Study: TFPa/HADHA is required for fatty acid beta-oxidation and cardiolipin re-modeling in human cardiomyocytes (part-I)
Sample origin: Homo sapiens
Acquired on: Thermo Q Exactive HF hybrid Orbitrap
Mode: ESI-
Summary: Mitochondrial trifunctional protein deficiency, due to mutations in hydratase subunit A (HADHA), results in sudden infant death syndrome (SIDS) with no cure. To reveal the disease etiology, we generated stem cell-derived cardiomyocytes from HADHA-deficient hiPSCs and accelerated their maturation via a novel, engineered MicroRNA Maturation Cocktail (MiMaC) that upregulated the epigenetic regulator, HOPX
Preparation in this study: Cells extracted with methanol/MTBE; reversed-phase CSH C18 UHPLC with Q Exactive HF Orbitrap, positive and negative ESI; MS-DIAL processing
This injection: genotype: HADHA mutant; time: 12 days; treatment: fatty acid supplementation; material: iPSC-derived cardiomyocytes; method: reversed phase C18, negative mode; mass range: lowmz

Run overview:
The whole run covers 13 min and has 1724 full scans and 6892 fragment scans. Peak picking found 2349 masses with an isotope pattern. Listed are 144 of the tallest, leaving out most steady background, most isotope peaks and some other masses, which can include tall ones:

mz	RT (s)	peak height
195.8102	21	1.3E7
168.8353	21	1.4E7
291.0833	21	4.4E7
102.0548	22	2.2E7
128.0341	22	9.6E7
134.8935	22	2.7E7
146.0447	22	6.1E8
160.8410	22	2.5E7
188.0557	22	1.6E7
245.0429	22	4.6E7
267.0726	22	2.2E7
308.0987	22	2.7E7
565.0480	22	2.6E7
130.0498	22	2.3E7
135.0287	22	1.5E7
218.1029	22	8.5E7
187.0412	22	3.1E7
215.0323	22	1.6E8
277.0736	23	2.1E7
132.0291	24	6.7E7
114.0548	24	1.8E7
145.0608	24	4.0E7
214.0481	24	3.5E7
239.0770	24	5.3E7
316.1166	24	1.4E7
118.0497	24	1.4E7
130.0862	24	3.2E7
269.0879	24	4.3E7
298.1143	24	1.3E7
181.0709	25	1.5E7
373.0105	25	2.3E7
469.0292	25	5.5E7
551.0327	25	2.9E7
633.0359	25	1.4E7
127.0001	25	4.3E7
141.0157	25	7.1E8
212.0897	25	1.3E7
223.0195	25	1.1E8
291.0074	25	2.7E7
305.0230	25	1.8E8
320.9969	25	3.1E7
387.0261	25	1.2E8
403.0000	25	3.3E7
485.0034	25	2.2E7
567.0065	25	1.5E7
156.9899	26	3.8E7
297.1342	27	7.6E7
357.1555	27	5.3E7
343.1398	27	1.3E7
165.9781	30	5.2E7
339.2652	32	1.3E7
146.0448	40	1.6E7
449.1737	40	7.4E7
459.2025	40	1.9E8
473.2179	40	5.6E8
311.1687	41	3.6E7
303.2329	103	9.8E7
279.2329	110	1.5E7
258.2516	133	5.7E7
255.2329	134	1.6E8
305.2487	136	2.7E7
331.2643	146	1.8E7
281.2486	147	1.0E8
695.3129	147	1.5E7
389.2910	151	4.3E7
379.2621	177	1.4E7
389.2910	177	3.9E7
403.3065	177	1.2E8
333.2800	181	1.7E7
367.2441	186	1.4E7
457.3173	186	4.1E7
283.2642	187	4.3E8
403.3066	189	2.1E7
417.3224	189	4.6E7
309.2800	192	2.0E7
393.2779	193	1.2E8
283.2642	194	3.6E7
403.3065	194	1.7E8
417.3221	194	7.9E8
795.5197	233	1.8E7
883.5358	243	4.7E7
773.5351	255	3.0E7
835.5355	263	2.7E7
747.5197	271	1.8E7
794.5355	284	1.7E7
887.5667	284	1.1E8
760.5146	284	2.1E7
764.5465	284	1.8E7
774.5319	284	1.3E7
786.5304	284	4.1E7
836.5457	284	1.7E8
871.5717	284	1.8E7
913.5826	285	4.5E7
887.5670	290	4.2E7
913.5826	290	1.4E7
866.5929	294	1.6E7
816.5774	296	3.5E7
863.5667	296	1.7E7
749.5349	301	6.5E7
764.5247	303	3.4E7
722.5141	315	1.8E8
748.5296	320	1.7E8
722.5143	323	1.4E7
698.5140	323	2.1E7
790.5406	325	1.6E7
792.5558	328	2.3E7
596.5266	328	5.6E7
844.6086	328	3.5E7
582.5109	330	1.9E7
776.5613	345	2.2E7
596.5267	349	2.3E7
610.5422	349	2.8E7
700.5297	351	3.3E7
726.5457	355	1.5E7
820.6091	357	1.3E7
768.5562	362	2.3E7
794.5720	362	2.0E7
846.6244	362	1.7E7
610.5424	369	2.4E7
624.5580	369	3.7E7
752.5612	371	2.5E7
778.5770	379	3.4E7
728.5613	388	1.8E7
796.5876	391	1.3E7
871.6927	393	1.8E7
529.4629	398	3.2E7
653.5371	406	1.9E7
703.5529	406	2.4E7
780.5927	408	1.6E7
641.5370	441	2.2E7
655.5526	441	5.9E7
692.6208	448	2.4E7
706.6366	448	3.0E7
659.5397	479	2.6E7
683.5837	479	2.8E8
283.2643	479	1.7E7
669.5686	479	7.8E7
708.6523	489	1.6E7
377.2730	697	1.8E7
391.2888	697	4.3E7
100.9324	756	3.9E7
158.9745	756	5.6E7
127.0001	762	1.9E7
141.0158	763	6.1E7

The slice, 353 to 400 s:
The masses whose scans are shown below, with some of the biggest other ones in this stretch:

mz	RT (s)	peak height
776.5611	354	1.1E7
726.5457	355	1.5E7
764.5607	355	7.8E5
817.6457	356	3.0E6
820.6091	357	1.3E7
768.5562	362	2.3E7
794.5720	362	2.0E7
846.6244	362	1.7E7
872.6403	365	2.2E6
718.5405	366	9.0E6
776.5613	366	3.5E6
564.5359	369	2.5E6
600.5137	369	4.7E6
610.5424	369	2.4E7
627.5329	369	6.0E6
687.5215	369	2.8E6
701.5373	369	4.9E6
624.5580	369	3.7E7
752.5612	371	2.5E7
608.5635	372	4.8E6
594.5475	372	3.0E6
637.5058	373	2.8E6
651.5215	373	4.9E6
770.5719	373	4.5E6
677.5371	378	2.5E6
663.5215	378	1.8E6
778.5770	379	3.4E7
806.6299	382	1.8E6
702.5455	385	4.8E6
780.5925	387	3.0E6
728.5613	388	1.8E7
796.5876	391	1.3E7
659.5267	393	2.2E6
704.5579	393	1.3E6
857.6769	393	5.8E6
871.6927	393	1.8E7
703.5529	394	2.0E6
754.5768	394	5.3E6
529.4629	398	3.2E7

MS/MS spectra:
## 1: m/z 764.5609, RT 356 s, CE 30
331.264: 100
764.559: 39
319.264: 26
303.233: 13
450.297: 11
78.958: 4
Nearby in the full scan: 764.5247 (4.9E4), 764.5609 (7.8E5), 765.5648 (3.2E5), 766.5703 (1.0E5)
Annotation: Likely formula C44H80NO7P ([M-H]-, ion C44H79NO7P-).
Fragment ions: m/z 303.233 C20H31O2-; m/z 319.264 C21H35O2-; m/z 331.264 C22H35O2-; m/z 764.559 C44H79NO7P- precursor

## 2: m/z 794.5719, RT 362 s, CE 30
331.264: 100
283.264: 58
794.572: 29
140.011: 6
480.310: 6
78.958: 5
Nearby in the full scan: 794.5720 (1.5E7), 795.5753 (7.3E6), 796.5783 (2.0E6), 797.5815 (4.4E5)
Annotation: The fragments point to phosphatidylethanolamine: PE 18:0_22:4, C45H82NO8P, [M-H]-.
Fragment ions: m/z 283.264 C18H35O2-; m/z 331.264 C22H35O2-; m/z 480.310 C23H47NO7P-; m/z 794.572 C45H81NO8P- precursor

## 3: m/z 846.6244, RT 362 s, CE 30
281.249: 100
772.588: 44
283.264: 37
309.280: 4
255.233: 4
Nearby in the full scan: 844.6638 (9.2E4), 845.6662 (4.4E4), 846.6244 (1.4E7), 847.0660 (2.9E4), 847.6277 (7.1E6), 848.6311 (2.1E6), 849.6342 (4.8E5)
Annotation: phosphatidylcholine; PC 18:0_18:1; C44H86NO8P; [M+CH3COO]-.
Fragment ions: m/z 255.233 C16H31O2-; m/z 281.249 C18H33O2-; m/z 283.264 C18H35O2-; m/z 309.280 C20H37O2-; m/z 772.588 C43H83NO8P-

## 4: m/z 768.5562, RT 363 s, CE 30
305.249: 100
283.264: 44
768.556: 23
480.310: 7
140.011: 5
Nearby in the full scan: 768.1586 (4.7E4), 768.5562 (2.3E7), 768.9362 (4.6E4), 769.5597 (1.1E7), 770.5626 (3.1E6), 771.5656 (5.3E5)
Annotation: The fragments point to phosphatidylethanolamine: PE 18:0_20:3, C43H80NO8P, [M-H]-.
Fragment ions: m/z 283.264 C18H35O2-; m/z 305.249 C20H33O2-; m/z 480.310 C23H47NO7P-; m/z 768.556 C43H79NO8P- precursor

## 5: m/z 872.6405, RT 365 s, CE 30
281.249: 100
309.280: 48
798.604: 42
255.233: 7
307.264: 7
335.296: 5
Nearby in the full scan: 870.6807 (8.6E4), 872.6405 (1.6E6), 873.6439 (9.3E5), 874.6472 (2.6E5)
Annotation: The fragments point to phosphatidylcholine: PC 18:1_20:1, C46H88NO8P, [M+CH3COO]-.
Fragment ions: m/z 255.233 C16H31O2-; m/z 281.249 C18H33O2-; m/z 307.264 C20H35O2-; m/z 309.280 C20H37O2-; m/z 335.296 C22H39O2-; m/z 798.604 C45H85NO8P-

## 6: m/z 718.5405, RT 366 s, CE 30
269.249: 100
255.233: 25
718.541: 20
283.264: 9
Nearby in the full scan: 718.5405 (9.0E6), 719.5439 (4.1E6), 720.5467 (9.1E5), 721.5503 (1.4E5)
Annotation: [M-H]- of PE 17:0_17:0, C39H78NO8P (rule-based lipid annotation).
Fragment ions: m/z 255.233 C16H31O2-; m/z 269.249 C17H33O2-; m/z 283.264 C18H35O2-; m/z 718.541 C39H77NO8P- precursor

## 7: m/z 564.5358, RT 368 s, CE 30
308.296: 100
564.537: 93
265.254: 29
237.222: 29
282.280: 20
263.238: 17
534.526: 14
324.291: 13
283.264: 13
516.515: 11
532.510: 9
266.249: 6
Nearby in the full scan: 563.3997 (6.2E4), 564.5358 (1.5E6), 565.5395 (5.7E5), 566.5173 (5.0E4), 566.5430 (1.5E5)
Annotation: C36H71NO3, seen as [M-H]-: Cer 36:1;O2.
Fragment ions: m/z 237.222 C16H29O-; m/z 263.238 C18H31O-; m/z 265.254 C18H33O-; m/z 282.280 C18H36NO-; m/z 283.264 C18H35O2-; m/z 308.296 C20H38NO-; m/z 324.291 C20H38NO2-; m/z 532.510 C35H66NO2-; m/z 534.526 C35H68NO2-; m/z 564.537 C36H70NO3- precursor

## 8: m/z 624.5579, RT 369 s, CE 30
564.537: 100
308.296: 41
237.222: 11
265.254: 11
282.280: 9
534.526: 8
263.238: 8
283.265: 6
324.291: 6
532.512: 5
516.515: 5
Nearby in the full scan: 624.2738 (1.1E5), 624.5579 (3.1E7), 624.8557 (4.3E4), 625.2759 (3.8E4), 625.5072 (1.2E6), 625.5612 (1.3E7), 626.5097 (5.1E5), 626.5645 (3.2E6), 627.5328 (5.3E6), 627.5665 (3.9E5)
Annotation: Appears at about the same time as scan 7, and the two masses fit one molecule, C36H71NO3, as [M-H]- there and [M+CH3COO]- here. That would make the ion C38H74NO5-.
Fragment ions: m/z 237.222 C16H29O-; m/z 263.238 C18H31O-; m/z 265.254 C18H33O-; m/z 282.280 C18H36NO-; m/z 283.265 C18H35O2-; m/z 308.296 C20H38NO-; m/z 324.291 C20H38NO2-; m/z 516.515 C35H66NO-; m/z 534.526 C35H68NO2-; m/z 564.537 C36H70NO3-

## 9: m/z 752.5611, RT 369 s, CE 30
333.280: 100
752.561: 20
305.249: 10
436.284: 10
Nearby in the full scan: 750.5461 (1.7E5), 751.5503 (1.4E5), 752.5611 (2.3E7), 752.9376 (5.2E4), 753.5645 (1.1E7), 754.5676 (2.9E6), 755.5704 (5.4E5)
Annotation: Likely formula C43H80NO7P ([M-H]-, ion C43H79NO7P-). Likely class: Glycerophospholipids.
Fragment ions: m/z 305.249 C20H33O2-; m/z 333.280 C22H37O2-; m/z 436.284 C21H43NO6P-; m/z 752.561 C43H79NO7P- precursor

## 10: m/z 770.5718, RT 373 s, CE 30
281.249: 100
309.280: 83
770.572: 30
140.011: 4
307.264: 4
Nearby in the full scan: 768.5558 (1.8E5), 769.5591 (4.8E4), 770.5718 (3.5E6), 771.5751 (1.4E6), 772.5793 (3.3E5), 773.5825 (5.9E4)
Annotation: The fragments point to phosphatidylethanolamine: PE 18:1_20:1, C43H82NO8P, [M-H]-. Chain lengths come from the fragments; sn-positions and double-bond positions are open.
Fragment ions: m/z 281.249 C18H33O2-; m/z 307.264 C20H35O2-; m/z 309.280 C20H37O2-; m/z 770.572 C43H81NO8P- precursor

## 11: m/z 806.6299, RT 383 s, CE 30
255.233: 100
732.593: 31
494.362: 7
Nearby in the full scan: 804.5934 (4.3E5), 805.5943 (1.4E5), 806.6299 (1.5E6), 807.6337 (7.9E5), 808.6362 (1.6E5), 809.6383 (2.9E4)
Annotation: Likely formula C42H86NO7P ([M+CH3COO]-, ion C44H89NO9P-). Likely class: Glycerophospholipids.
Fragment ions: m/z 255.233 C16H31O2-; m/z 494.362 C25H53NO6P-; m/z 732.593 C41H83NO7P-

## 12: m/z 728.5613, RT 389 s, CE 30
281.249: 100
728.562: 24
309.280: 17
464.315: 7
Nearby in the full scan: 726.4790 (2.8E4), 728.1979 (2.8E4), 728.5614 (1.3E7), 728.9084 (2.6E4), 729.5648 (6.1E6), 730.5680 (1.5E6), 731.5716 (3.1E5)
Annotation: The ion is C41H79NO7P-.
Fragment ions: m/z 281.249 C18H33O2-; m/z 309.280 C20H37O2-; m/z 464.315 C23H47NO6P-; m/z 728.562 C41H79NO7P- precursor

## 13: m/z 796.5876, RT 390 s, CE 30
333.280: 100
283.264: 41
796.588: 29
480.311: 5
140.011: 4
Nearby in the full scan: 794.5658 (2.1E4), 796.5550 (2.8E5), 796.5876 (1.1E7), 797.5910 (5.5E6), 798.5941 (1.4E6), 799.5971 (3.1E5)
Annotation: [M-H]- of PE 18:0_22:3, C45H84NO8P (rule-based lipid annotation).
Fragment ions: m/z 140.011 C2H7NO4P-; m/z 283.264 C18H35O2-; m/z 333.280 C22H37O2-; m/z 480.311 C23H47NO7P-; m/z 796.588 C45H83NO8P- precursor

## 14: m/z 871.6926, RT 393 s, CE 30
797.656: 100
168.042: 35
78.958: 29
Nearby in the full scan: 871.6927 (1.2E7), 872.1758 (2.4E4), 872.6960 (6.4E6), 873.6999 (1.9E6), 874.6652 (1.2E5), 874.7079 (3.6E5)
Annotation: Likely formula C47H93N2O6P ([M+CH3COO]-, ion C49H96N2O8P-). Likely class: Sphingolipids.
Fragment ions: m/z 168.042 C4H11NO4P-; m/z 797.656 C46H90N2O6P-

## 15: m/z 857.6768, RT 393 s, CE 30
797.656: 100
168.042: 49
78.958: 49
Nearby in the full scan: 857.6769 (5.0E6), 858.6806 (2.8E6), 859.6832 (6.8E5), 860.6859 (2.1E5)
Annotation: Elutes with scan 14, and the two masses fit one molecule, C47H93N2O6P, as [M+CH3COO]- there and [M+HCOO]- here. Lipid SM 42:2;O2 (C47H93N2O6P, [M+HCOO]-); chains and positions are not fixed.
Fragment ions: m/z 168.042 C4H11NO4P-; m/z 797.656 C46H90N2O6P-

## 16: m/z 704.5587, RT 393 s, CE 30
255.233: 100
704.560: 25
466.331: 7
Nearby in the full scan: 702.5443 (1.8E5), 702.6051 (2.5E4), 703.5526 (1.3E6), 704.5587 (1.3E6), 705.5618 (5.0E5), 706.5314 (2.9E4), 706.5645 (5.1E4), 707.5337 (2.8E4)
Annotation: Likely formula C39H80NO7P ([M-H]-, ion C39H79NO7P-). Likely class: Glycerophospholipids.
Fragment ions: m/z 255.233 C16H31O2-; m/z 466.331 C23H49NO6P-; m/z 704.560 C39H79NO7P- precursor

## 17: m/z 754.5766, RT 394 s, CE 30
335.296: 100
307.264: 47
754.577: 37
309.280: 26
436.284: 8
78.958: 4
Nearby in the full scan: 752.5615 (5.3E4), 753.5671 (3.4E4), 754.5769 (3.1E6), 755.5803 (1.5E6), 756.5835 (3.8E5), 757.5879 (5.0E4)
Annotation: Likely formula C43H82NO7P ([M-H]-, ion C43H81NO7P-).
Fragment ions: m/z 307.264 C20H35O2-; m/z 309.280 C20H37O2-; m/z 335.296 C22H39O2-; m/z 436.284 C21H43NO6P-; m/z 754.577 C43H81NO7P- precursor

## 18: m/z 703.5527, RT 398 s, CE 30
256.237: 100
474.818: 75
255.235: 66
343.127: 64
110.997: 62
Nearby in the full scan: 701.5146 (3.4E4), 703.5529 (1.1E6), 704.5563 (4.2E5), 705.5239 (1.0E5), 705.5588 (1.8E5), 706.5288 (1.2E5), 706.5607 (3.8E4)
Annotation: Ion formula probably C43H75O7-. This scan alone may not settle the call. Some main peaks are unassigned, so the spectrum may be mixed.

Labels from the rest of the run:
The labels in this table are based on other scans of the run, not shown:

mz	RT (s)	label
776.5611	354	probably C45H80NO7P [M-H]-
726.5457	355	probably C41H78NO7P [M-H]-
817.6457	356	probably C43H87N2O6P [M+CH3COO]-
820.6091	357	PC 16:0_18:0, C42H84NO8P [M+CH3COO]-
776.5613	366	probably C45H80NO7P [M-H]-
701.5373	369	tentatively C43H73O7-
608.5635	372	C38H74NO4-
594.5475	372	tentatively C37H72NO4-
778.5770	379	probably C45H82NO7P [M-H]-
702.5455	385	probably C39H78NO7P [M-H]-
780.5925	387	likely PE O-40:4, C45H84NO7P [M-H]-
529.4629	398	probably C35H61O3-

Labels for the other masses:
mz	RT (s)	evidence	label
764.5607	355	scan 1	probably C44H80NO7P [M-H]-
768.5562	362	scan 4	PE 18:0_20:3, C43H80NO8P [M-H]-
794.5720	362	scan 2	PE 18:0_22:4, C45H82NO8P [M-H]-
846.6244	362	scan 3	PC 18:0_18:1, C44H86NO8P [M+CH3COO]-
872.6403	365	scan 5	PC 18:1_20:1, C46H88NO8P [M+CH3COO]-
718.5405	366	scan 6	PE 17:0_17:0, C39H78NO8P [M-H]-
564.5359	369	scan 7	putatively Cer 36:1;O2, C36H71NO3 [M-H]-
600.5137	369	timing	probably [M+Cl]- of the molecule that gives 564.5359 (putatively Cer 36:1;O2)
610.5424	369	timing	probably [M+HCOO]- of the molecule that gives 564.5359 (putatively Cer 36:1;O2)
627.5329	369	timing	probably [M+NO3]- of the molecule that gives 564.5359 (putatively Cer 36:1;O2)
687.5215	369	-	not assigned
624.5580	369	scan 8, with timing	probably [M+CH3COO]- of the molecule that gives 564.5359 (putatively Cer 36:1;O2)
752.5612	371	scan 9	probably C43H80NO7P [M-H]-
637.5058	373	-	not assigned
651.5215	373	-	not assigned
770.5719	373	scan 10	PE 18:1_20:1, C43H82NO8P [M-H]-
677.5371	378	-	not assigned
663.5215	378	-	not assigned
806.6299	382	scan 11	probably C42H86NO7P [M+CH3COO]-
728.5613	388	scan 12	C41H79NO7P-
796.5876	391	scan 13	PE 18:0_22:3, C45H84NO8P [M-H]-
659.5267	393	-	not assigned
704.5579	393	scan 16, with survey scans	probably an isotope peak of 703.5529, and not the ion that its scan alone suggests
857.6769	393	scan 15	SM 42:2;O2, C47H93N2O6P [M+HCOO]-
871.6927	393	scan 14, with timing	probably [M+CH3COO]- of the molecule that gives 857.6769 (SM 42:2;O2)
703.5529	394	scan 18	tentatively C43H75O7- (the spectrum may be mixed)
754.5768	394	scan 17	probably C43H82NO7P [M-H]-

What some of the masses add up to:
- At 369 s, 5 masses probably come from one molecule, putatively Cer 36:1;O2 (C36H71NO3): 564.5359 [M-H]-, 610.5424 [M+HCOO]-, 624.5580 [M+CH3COO]-, 600.5137 [M+Cl]- and 627.5329 [M+NO3]-.
- At 393 s, 2 masses probably come from one molecule, SM 42:2;O2 (C47H93N2O6P): 857.6769 [M+HCOO]- and 871.6927 [M+CH3COO]-.